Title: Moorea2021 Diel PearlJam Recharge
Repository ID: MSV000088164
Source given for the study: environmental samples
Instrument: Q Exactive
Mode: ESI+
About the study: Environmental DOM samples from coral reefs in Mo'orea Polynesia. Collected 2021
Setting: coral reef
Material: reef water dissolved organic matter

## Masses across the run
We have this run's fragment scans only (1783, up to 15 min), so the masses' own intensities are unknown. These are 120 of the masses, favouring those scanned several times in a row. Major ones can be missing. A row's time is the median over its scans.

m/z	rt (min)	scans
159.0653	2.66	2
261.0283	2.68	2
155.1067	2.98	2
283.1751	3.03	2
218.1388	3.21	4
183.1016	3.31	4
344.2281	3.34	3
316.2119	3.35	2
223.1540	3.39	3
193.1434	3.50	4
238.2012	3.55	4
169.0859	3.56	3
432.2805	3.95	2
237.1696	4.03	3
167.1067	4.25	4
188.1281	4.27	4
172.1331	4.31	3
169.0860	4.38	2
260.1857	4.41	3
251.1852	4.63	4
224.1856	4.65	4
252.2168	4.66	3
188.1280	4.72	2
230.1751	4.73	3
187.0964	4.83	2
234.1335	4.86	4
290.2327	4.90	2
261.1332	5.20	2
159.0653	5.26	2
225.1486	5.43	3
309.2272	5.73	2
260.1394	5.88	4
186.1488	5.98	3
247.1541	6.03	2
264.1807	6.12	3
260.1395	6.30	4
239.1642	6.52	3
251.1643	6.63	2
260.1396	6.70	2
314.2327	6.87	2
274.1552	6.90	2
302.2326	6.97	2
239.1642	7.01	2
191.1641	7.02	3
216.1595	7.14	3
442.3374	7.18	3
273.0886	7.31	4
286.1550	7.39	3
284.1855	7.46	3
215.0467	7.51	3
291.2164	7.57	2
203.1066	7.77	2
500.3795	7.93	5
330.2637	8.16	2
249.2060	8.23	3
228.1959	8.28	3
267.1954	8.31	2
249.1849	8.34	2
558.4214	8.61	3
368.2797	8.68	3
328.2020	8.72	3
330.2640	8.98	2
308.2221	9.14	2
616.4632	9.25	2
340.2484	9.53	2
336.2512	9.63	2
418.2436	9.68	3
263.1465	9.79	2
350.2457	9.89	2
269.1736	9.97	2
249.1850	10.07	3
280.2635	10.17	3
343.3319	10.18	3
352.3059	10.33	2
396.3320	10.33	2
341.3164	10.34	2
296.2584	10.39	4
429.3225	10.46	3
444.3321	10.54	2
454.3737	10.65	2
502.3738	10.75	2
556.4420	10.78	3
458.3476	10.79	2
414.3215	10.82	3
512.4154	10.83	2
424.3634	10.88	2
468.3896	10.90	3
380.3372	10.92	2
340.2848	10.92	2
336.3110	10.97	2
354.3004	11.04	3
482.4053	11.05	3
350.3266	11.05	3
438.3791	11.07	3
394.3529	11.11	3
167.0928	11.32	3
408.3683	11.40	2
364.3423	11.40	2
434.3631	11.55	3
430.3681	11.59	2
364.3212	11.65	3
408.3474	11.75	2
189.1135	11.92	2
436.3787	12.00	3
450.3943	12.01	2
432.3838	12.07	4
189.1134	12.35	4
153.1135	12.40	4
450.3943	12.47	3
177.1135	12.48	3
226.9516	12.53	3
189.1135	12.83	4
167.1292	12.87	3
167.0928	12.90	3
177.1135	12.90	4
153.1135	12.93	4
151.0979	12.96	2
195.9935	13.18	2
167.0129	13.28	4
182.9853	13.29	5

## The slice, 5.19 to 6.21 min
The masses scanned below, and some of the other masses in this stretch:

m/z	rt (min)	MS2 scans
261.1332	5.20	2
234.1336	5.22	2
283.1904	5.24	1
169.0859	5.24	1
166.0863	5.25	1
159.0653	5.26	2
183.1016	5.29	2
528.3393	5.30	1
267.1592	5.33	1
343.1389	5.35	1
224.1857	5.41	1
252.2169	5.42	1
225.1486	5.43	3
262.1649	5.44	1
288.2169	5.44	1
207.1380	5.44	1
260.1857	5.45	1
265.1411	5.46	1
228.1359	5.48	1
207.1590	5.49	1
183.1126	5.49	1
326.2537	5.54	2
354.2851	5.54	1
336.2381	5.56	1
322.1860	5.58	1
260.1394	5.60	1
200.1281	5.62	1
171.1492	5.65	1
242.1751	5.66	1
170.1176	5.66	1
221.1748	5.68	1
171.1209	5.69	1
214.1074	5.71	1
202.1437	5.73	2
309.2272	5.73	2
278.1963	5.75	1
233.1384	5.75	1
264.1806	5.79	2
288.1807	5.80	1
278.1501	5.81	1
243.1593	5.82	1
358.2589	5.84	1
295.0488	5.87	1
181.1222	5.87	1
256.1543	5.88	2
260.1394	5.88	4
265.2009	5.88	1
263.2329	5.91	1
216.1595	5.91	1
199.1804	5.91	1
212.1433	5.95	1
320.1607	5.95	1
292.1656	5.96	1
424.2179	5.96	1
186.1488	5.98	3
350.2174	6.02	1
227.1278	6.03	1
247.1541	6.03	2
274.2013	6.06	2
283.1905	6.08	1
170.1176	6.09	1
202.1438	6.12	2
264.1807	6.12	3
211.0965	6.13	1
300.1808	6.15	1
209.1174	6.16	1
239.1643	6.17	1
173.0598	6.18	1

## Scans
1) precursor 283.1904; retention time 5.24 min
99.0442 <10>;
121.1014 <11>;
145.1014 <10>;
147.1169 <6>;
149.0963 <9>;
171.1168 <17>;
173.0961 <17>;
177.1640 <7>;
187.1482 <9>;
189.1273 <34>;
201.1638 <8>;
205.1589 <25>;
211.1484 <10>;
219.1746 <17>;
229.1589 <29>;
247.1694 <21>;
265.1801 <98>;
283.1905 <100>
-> Likely formula C16H26O4 ([M+H]+, ion C16H27O4+). (p = 0.98).
Peak formulas, by exact mass: 99.0442: C5H7O2+ | 121.1014: C9H13+ | 145.1014: C11H13+ | 147.1169: C11H15+ | 149.0963: C10H13O+ | 171.1168: C13H15+ | 177.1640: C13H21+ | 187.1482: C14H19+ | 189.1273: C13H17O+ | 201.1638: C15H21+ | 205.1589: C14H21O+ (C2H6O3 lost) | 211.1484: C16H19+ | 219.1746: C15H23O+ (CH2O2 + H2O lost) | 229.1589: C16H21O+ (3 H2O lost) | 247.1694: C16H23O2+ (2 H2O lost) | 265.1801: C16H25O3+ (H2O lost) | 283.1905: precursor

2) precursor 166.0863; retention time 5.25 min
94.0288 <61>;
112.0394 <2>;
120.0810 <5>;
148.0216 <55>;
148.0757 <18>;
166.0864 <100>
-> Composition C9H12NO2+; not identified further. (p = 0.99).
Peak formulas, by exact mass: 94.0288: C5H4NO+ (C4H8O lost) | 120.0810: C8H10N+ (CH2O2 lost) | 148.0757: C9H10NO+ (H2O lost) | 166.0864: precursor
Possible structures for C9H11NO2 [M+H]+ (probability): 3-propan-2-yl-3H-pyrrolo[1,2-c][1,3]oxazol-1-one, CC(C)C1OC(=O)c2cccn21, p=0.10 | other, p=0.90

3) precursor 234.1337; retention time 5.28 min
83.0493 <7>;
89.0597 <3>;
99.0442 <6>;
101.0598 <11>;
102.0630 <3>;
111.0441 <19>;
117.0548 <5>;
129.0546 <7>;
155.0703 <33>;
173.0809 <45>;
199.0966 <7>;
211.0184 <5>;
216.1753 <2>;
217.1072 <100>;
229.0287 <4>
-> Composition C10H20NO5+; not identified further. (p = 1.00).
Peak formulas, by exact mass: 83.0493: C5H7O+ | 99.0442: C5H7O2+ | 101.0598: C5H9O2+ | 111.0441: C6H7O2+ | 117.0548: C5H9O3+ | 129.0546: C6H9O3+ | 155.0703: C8H11O3+ | 173.0809: C8H13O4+ (C2H7NO lost) | 199.0966: C10H15O4+ (H2O + NH3 lost) | 217.1072: C10H17O5+ (NH3 lost)

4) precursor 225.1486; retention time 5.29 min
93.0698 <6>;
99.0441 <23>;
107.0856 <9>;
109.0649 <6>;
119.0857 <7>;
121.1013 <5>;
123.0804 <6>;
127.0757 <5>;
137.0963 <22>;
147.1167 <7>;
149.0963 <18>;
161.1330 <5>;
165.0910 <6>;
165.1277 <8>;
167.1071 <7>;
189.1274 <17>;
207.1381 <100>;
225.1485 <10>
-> Likely formula C13H20O3 ([M+H]+, ion C13H21O3+). (p = 0.91).
Peak formulas, by exact mass: 93.0698: C7H9+ | 99.0441: C5H7O2+ | 107.0856: C8H11+ | 109.0649: C7H9O+ | 119.0857: C9H11+ | 121.1013: C9H13+ | 123.0804: C8H11O+ | 127.0757: C7H11O2+ (C6H10O lost) | 137.0963: C9H13O+ (C4H8O2 lost) | 147.1167: C11H15+ (C2H6O3 lost) | 149.0963: C10H13O+ (C3H8O2 lost) | 161.1330: C12H17+ (CH2O2 + H2O lost) | 165.0910: C10H13O2+ (C3H8O lost) | 165.1277: C11H17O+ (C2H4O2 lost) | 167.1071: C10H15O2+ (C3H6O lost) | 189.1274: C13H17O+ (2 H2O lost) | 207.1381: C13H19O2+ (H2O lost) | 225.1485: precursor

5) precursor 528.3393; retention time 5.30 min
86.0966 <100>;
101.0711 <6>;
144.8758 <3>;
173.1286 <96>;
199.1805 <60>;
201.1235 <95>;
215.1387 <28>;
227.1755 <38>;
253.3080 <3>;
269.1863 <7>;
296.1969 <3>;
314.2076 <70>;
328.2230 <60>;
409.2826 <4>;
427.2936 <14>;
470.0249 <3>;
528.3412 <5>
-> Likely formula C25H45N5O7 ([M+H]+, ion C25H46N5O7+). (p = 0.97). Likely class: Carboxylic acids and derivatives.
Peak formulas, by exact mass: 86.0966: C5H12N+ | 101.0711: C4H9N2O+ | 173.1286: C8H17N2O2+ | 199.1805: C11H23N2O+ | 201.1235: C9H17N2O3+ | 215.1387: C10H19N2O3+ | 227.1755: C12H23N2O2+ | 269.1863: C14H25N2O3+ | 314.2076: C15H28N3O4+ | 328.2230: C16H30N3O4+ | 528.3412: precursor

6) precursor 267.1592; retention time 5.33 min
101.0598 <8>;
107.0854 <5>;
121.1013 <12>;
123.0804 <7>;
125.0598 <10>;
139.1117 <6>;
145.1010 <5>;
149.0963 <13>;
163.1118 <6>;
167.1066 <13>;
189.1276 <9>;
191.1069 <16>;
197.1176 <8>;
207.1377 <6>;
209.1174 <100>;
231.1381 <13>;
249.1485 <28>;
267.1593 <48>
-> Composition C15H23O4+; not identified further. (p = 1.00).
Peak formulas, by exact mass: 101.0598: C5H9O2+ | 107.0854: C8H11+ | 121.1013: C9H13+ | 123.0804: C8H11O+ | 125.0598: C7H9O2+ | 139.1117: C9H15O+ | 145.1010: C11H13+ | 149.0963: C10H13O+ | 163.1118: C11H15O+ | 167.1066: C10H15O2+ | 189.1276: C13H17O+ (C2H6O3 lost) | 191.1069: C12H15O2+ (C3H8O2 lost) | 197.1176: C11H17O3+ (C4H6O lost) | 207.1377: C13H19O2+ (C2H4O2 lost) | 209.1174: C12H17O3+ (C3H6O lost) | 231.1381: C15H19O2+ (2 H2O lost) | 249.1485: C15H21O3+ (H2O lost) | 267.1593: precursor

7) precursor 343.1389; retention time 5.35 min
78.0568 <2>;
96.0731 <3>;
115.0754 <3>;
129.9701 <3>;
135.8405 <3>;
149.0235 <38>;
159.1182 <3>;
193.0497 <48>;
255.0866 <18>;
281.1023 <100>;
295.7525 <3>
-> Likely formula C16H22O8 ([M+H]+, ion C16H23O8+). (p = 0.99). Likely class: Benzene and substituted derivatives.
Peak formulas, by exact mass: 149.0235: C8H5O3+ | 193.0497: C10H9O4+ | 255.0866: C12H15O6+ (C4H8O2 lost) | 281.1023: C14H17O6+ (C2H6O2 lost)
Possible structures for C16H22O8 [M+H]+ (probability): bis[2-(2-hydroxyethoxy)ethyl] benzene-1,3-dicarboxylate, O=C(OCCOCCO)c1cccc(C(=O)OCCOCCO)c1, p=0.11 | bis[2-(2-hydroxyethoxy)ethyl] benzene-1,4-dicarboxylate, O=C(OCCOCCO)c1ccc(C(=O)OCCOCCO)cc1, p=0.10 | other, p=0.79

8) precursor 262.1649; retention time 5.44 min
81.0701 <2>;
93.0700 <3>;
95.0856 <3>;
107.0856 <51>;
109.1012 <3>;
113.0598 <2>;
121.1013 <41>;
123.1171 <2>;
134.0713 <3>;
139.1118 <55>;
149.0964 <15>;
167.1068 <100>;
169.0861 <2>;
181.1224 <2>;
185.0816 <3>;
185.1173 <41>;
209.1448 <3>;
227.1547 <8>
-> Likely formula C12H20O5 ([M+NH4]+, ion C12H24NO5+). (p = 0.97).
Peak formulas, by exact mass: 107.0856: C8H11+ | 121.1013: C9H13+ | 139.1118: C9H15O+ | 149.0964: C10H13O+ | 167.1068: C10H15O2+ | 185.1173: C10H17O3+ (C2H7NO2 lost)

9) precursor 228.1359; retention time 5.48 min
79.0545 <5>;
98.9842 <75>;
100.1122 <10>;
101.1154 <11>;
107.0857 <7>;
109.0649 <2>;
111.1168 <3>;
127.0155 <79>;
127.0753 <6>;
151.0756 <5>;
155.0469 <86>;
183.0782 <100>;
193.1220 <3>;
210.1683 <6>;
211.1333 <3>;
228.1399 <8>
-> Likely formula C8H19O4P ([M+NH4]+, ion C8H23NO4P+). (p = 0.95). Likely class: Organic phosphoric acids and derivatives.
Peak formulas, by exact mass: 79.0545: C6H7+ | 98.9842: H4O4P+ | 107.0857: C8H11+ | 127.0155: C2H8O4P+ | 155.0469: C4H12O4P+ (C4H11N lost) | 183.0782: C6H16O4P+ (C2H7N lost)
Possible structures for C8H19O4P [M+NH4]+ (probability): butyl diethyl phosphate, CCCCOP(=O)(OCC)OCC, p=0.40 | diethyl 2-methylpropyl phosphate, CCOP(=O)(OCC)OCC(C)C, p=0.03 | other, p=0.57

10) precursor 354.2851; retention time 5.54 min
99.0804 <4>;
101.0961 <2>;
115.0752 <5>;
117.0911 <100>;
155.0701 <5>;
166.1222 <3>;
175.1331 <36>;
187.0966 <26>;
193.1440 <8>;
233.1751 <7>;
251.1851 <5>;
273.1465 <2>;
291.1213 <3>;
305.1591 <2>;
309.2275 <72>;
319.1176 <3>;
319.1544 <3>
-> Likely formula C17H36O6 ([M+NH4]+, ion C17H40NO6+). (p = 0.96). Likely class: Organooxygen compounds.
Peak formulas, by exact mass: 115.0752: C6H11O2+ | 117.0911: C6H13O2+ | 155.0701: C8H11O3+ | 175.1331: C9H19O3+ | 187.0966: C9H15O4+ | 193.1440: C9H21O4+ | 251.1851: C12H27O5+ | 309.2275: C15H33O6+ (C2H7N lost)
Possible structures for C17H36O6 [M+NH4]+ (probability): CCOCC(C)OCC(C)OCC(C)OCC(C)OCC(C)O, p=0.43 | CCOC(C)COC(C)COC(C)COC(C)COC(C)CO, p=0.11 | CCOCCCOCCCOCCCOCCCOCCCO (in silico), p=0.03 | other, p=0.43

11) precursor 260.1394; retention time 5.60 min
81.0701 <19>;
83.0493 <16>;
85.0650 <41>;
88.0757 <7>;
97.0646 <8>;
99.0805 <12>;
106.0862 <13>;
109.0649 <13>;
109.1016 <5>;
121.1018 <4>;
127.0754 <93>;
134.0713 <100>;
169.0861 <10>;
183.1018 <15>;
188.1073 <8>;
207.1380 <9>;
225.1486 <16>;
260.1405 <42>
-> Likely formula C14H17N3O2 ([M+H]+, ion C14H18N3O2+). (p = 0.90).
Peak formulas, by exact mass: 81.0701: C6H9+ | 83.0493: C5H7O+ | 85.0650: C5H9O+ | 88.0757: C4H10NO+ | 97.0646: C6H9O+ | 99.0805: C6H11O+ | 106.0862: C4H12NO2+ | 109.0649: C7H9O+ | 109.1016: C8H13+ | 121.1018: C9H13+ | 127.0754: C7H11O2+ | 134.0713: C7H8N3+ | 188.1073: C12H14NO+ (C2H4N2O lost) | 260.1405: precursor

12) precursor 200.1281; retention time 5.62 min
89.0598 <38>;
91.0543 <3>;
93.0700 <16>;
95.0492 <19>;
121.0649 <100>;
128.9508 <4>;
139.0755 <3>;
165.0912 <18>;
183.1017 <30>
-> Composition C10H18NO3+; not identified further. (p = 1.00).
Peak formulas, by exact mass: 89.0598: C4H9O2+ | 93.0700: C7H9+ | 95.0492: C6H7O+ | 121.0649: C8H9O+ | 165.0912: C10H13O2+ (H2O + NH3 lost) | 183.1017: C10H15O3+ (NH3 lost)

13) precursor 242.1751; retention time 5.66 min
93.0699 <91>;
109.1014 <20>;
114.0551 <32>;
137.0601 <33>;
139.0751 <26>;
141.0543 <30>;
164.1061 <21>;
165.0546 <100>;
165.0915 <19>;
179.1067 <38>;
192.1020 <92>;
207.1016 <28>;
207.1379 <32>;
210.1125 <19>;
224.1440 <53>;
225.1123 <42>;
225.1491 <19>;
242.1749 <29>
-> Tentative composition C13H24NO3+. (p = 0.82).
Peak formulas, by exact mass: 93.0699: C7H9+ | 109.1014: C8H13+ | 139.0751: C8H11O2+ | 141.0543: C7H9O3+ | 164.1061: C10H14NO+ | 165.0915: C10H13O2+ | 179.1067: C11H15O2+ | 207.1379: C13H19O2+ (H2O + NH3 lost) | 242.1749: precursor

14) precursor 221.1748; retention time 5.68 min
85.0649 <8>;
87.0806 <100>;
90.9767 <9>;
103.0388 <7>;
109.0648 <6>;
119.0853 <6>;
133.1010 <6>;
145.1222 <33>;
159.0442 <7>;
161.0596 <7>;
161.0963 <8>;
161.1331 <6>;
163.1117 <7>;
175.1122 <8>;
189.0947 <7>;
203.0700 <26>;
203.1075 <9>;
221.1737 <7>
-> Likely formula C11H24O4 ([M+H]+, ion C11H25O4+). (p = 0.96). Likely class: Organooxygen compounds.
Peak formulas, by exact mass: 85.0649: C5H9O+ | 87.0806: C5H11O+ | 103.0388: C4H7O3+ | 109.0648: C7H9O+ | 119.0853: C9H11+ | 133.1010: C10H13+ | 145.1222: C8H17O2+ (C3H8O2 lost) | 221.1737: precursor

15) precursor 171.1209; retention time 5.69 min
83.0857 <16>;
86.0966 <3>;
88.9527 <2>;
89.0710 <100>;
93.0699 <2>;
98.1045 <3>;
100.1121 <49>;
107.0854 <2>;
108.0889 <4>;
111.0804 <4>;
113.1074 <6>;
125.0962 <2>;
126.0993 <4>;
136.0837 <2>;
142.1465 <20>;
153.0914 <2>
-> Composition C9H16NO2+; not identified further. The selected precursor is its M+1 isotope peak.

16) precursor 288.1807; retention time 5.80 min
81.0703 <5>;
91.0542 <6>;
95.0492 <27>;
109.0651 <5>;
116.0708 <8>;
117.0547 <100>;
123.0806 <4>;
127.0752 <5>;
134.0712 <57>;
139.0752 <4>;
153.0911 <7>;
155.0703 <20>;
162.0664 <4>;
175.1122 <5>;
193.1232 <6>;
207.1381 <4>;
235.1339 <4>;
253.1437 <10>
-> Tentative composition C14H26NO5+. (p = 0.87).
Peak formulas, by exact mass: 81.0703: C6H9+ | 91.0542: C7H7+ | 95.0492: C6H7O+ | 109.0651: C7H9O+ | 116.0708: C5H10NO2+ | 117.0547: C5H9O3+ | 127.0752: C7H11O2+ | 153.0911: C9H13O2+ | 155.0703: C8H11O3+ | 175.1122: C12H15O+ | 193.1232: C12H17O2+ | 207.1381: C13H19O2+ | 253.1437: C14H21O4+ (H2O + NH3 lost)

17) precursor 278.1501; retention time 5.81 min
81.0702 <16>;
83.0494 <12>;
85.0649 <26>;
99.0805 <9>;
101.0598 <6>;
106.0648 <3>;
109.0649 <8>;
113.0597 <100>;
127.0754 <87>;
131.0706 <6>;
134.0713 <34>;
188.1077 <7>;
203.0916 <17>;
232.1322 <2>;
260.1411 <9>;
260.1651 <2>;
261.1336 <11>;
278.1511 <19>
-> Likely formula C14H19N3O3 ([M+H]+, ion C14H20N3O3+). (p = 0.80).
Peak formulas, by exact mass: 81.0702: C6H9+ | 83.0494: C5H7O+ | 85.0649: C5H9O+ | 99.0805: C6H11O+ | 101.0598: C5H9O2+ | 109.0649: C7H9O+ | 113.0597: C6H9O2+ | 127.0754: C7H11O2+ | 131.0706: C6H11O3+ | 134.0713: C7H8N3+ | 188.1077: C12H14NO+ (C2H6N2O2 lost) | 278.1511: precursor

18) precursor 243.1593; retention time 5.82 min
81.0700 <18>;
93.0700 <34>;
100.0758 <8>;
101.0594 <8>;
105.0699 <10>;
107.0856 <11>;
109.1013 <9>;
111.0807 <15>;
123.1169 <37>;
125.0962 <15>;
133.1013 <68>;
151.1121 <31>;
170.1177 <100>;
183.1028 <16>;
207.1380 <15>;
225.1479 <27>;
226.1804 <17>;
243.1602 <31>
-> Likely formula C13H22O4 ([M+H]+, ion C13H23O4+). (p = 0.87).
Peak formulas, by exact mass: 81.0700: C6H9+ | 93.0700: C7H9+ | 101.0594: C5H9O2+ | 105.0699: C8H9+ | 107.0856: C8H11+ | 109.1013: C8H13+ | 111.0807: C7H11O+ | 123.1169: C9H15+ | 125.0962: C8H13O+ | 133.1013: C10H13+ | 151.1121: C10H15O+ (C3H8O3 lost) | 207.1380: C13H19O2+ (2 H2O lost) | 225.1479: C13H21O3+ (H2O lost) | 243.1602: precursor

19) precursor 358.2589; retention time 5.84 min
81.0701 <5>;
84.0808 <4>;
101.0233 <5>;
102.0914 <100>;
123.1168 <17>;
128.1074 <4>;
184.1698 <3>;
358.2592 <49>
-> Tentative composition C19H36NO5+. (p = 0.61).
Peak formulas, by exact mass: 81.0701: C6H9+ | 84.0808: C5H10N+ | 101.0233: C4H5O3+ | 102.0914: C5H12NO+ | 123.1168: C9H15+ | 358.2592: precursor
Possible structures for C19H35NO5 [M+H]+ (probability): CCCCOC(=O)CCC(=O)OC1CC(C)(C)N(CCO)C(C)(C)C1 (in silico), p=0.12 | other, p=0.88

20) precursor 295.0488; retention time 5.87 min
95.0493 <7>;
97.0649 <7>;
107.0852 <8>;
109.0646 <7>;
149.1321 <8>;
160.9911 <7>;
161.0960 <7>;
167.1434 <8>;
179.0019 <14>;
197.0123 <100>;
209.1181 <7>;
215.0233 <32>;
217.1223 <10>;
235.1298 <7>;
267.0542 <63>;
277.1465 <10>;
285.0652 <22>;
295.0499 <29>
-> Neutral losses: CO to 267.0542. Low-mass fragments fit 109.0646 C7H9O+, 107.0852 C8H11+, 97.0649 C6H9O+, 95.0493 C6H7O+. Ranked ion formulas (unconfirmed): C10H17O6P2+ 0.08.

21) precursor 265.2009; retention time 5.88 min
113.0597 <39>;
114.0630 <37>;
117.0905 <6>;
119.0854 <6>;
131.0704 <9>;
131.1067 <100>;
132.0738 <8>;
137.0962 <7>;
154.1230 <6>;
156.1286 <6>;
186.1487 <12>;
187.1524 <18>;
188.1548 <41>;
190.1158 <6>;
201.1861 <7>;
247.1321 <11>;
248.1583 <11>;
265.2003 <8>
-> Tentative composition C13H29O5+. This spectrum alone may not be enough to confirm it. (p = 0.59).
Peak formulas, by exact mass: 113.0597: C6H9O2+ | 117.0905: C6H13O2+ | 119.0854: C9H11+ | 131.0704: C6H11O3+ | 131.1067: C7H15O2+ | 137.0962: C9H13O+ | 265.2003: precursor
Possible structures for C13H28O5 [M+H]+ (probability): 1-[2-[2-(2-butoxyethoxy)ethoxy]ethoxy]propan-2-ol, CCCCOCCOCCOCCOCC(C)O, p=0.12 | 3-[2-[2-(2-butoxyethoxy)ethoxy]ethoxy]propan-1-ol, CCCCOCCOCCOCCOCCCO (in silico), p=0.03 | other, p=0.85

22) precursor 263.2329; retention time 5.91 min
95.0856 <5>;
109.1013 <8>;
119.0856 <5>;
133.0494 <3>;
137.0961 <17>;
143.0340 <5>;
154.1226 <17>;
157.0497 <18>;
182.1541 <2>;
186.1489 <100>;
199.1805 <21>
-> Ranked ion formulas (unconfirmed): C13H31N2O3+ 0.29.

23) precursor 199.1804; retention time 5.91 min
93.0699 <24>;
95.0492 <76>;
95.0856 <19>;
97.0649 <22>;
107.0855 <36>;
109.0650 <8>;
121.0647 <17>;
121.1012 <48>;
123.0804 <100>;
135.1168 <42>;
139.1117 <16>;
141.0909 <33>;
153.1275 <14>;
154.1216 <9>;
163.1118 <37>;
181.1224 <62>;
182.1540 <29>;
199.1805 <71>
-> Tentative composition C11H23N2O+. (p = 0.75).
Peak formulas, by exact mass: 93.0699: C7H9+ | 95.0492: C6H7O+ | 95.0856: C7H11+ | 97.0649: C6H9O+ | 107.0855: C8H11+ | 109.0650: C7H9O+ | 121.1012: C9H13+ | 135.1168: C10H15+ | 139.1117: C9H15O+ (C2H8N2 lost) | 153.1275: C10H17O+ (CH6N2 lost) | 182.1540: C11H20NO+ (NH3 lost) | 199.1805: precursor

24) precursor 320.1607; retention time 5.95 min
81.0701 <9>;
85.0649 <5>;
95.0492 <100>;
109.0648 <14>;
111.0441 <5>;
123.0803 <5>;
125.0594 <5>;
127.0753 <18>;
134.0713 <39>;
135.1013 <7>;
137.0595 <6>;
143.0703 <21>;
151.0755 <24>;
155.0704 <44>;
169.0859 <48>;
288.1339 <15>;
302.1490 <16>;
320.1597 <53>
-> Likely formula C16H21N3O4 ([M+H]+, ion C16H22N3O4+). (p = 0.80).
Peak formulas, by exact mass: 81.0701: C6H9+ | 85.0649: C5H9O+ | 95.0492: C6H7O+ | 109.0648: C7H9O+ | 111.0441: C6H7O2+ | 123.0803: C8H11O+ | 125.0594: C7H9O2+ | 127.0753: C7H11O2+ | 134.0713: C7H8N3+ | 135.1013: C6H15O3+ | 137.0595: C8H9O2+ | 143.0703: C7H11O3+ | 151.0755: C9H11O2+ | 155.0704: C8H11O3+ | 169.0859: C9H13O3+ | 288.1339: C15H18N3O3+ (CH4O lost) | 320.1597: precursor

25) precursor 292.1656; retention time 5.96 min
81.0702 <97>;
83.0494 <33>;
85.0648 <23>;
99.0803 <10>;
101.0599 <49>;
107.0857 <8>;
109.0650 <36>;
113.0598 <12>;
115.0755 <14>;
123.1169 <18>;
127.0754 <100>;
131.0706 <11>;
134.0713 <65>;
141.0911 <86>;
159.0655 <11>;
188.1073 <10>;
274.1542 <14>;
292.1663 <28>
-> Composition C15H22N3O3+; not identified further. (p = 0.92).
Peak formulas, by exact mass: 81.0702: C6H9+ | 83.0494: C5H7O+ | 85.0648: C5H9O+ | 99.0803: C6H11O+ | 101.0599: C5H9O2+ | 107.0857: C8H11+ | 109.0650: C7H9O+ | 113.0598: C6H9O2+ | 115.0755: C6H11O2+ | 123.1169: C9H15+ | 127.0754: C7H11O2+ | 131.0706: C6H11O3+ | 134.0713: C7H8N3+ | 141.0911: C8H13O2+ | 188.1073: C12H14NO+ | 274.1542: C15H20N3O2+ (H2O lost) | 292.1663: precursor

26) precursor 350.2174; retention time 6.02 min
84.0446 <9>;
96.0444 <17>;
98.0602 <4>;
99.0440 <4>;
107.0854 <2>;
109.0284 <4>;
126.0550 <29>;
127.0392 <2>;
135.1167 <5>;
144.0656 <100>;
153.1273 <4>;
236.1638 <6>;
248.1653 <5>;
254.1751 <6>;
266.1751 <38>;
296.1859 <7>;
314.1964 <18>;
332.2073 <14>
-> Composition C16H32NO7+; not identified further. (p = 1.00).
Peak formulas, by exact mass: 84.0446: C4H6NO+ | 96.0444: C5H6NO+ | 126.0550: C6H8NO2+ | 135.1167: C10H15+ | 144.0656: C6H10NO3+ | 236.1638: C14H22NO2+ | 248.1653: C15H22NO2+ | 254.1751: C14H24NO3+ | 266.1751: C15H24NO3+ | 296.1859: C16H26NO4+ (3 H2O lost) | 314.1964: C16H28NO5+ (2 H2O lost) | 332.2073: C16H30NO6+ (H2O lost)

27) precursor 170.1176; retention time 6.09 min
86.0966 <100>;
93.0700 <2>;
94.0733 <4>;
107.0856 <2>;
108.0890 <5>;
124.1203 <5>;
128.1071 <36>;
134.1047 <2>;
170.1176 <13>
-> Likely formula C9H15NO2 ([M+H]+, ion C9H16NO2+). (p = 0.77).
Peak formulas, by exact mass: 86.0966: C5H12N+ (C4H4O2 lost) | 128.1071: C7H14NO+ (C2H2O lost) | 170.1176: precursor

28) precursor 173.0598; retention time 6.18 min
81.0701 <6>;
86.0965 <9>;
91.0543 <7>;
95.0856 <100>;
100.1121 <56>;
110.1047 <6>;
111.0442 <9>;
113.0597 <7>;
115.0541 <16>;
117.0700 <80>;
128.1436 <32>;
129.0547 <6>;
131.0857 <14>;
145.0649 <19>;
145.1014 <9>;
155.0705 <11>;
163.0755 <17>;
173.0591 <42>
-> Composition C11H9O2+; not identified further. May be an in-source fragment. Some main peaks are unassigned, so the spectrum may be mixed.

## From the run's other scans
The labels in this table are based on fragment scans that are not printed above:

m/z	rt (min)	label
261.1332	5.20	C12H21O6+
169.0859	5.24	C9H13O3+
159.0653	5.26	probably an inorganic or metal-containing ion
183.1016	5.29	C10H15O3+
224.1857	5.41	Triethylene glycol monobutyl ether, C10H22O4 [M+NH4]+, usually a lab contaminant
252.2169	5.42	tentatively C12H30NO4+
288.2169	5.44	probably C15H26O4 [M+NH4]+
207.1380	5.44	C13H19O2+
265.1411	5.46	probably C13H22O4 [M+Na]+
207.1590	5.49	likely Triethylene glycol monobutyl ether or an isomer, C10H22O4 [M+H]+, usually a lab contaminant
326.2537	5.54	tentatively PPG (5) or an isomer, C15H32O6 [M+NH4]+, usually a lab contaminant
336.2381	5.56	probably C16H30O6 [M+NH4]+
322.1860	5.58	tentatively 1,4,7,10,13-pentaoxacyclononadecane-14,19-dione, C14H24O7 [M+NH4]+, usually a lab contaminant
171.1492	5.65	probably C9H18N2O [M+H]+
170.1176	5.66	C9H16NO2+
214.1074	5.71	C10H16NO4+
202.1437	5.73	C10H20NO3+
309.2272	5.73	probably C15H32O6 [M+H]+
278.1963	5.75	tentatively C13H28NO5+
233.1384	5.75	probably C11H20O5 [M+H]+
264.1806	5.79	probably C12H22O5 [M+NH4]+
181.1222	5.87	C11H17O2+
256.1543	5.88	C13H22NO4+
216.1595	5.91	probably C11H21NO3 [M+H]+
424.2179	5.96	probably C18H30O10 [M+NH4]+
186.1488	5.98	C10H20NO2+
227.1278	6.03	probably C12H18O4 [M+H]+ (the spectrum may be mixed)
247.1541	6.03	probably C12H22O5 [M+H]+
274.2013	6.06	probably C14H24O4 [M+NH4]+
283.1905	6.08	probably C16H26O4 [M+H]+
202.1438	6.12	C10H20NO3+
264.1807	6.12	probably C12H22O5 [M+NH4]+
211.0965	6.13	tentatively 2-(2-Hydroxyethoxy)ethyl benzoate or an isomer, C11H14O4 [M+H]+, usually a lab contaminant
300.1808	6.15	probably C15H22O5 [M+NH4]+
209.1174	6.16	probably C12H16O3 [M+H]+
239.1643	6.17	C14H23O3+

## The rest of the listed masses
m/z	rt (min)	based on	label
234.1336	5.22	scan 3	C10H20NO5+
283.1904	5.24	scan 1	probably C16H26O4 [M+H]+
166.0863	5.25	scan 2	C9H12NO2+
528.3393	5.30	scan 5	probably C25H45N5O7 [M+H]+
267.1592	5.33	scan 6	C15H23O4+
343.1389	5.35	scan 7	probably C16H22O8 [M+H]+
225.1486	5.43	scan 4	probably C13H20O3 [M+H]+
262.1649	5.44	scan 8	probably C12H20O5 [M+NH4]+
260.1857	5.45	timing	probably [M+NH4]+ of the molecule that gives 265.1411 (C13H22O4)
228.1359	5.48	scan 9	probably C8H19O4P [M+NH4]+
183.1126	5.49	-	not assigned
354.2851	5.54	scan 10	probably C17H36O6 [M+NH4]+
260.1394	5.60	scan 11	probably C14H17N3O2 [M+H]+
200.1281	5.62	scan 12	C10H18NO3+
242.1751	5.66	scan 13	tentatively C13H24NO3+
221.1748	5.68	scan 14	probably C11H24O4 [M+H]+
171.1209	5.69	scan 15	perhaps an isotope peak of C9H16NO2+
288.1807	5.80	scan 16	tentatively C14H26NO5+
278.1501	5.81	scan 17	probably C14H19N3O3 [M+H]+
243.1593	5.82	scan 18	probably C13H22O4 [M+H]+
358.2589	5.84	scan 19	tentatively C19H36NO5+
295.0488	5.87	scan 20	not assigned
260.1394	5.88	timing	probably [M+H-H2O]+ of the molecule that gives 278.1501 (C14H19N3O3)
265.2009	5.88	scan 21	tentatively C13H29O5+
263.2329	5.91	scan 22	not assigned
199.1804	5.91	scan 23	tentatively C11H23N2O+
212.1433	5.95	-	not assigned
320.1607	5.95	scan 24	probably C16H21N3O4 [M+H]+
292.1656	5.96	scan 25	C15H22N3O3+
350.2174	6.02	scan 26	C16H32NO7+
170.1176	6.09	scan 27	probably C9H15NO2 [M+H]+
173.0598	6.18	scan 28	probably C11H9O2+ (the spectrum may be mixed)

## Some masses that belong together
- At 5.46 min, 2 masses probably come from one molecule, C13H22O4: 265.1411 [M+Na]+ and 260.1857 [M+NH4]+.
- At 5.81 min, 2 masses probably come from one molecule, C14H19N3O3: 278.1501 [M+H]+ and 260.1394 [M+H-H2O]+.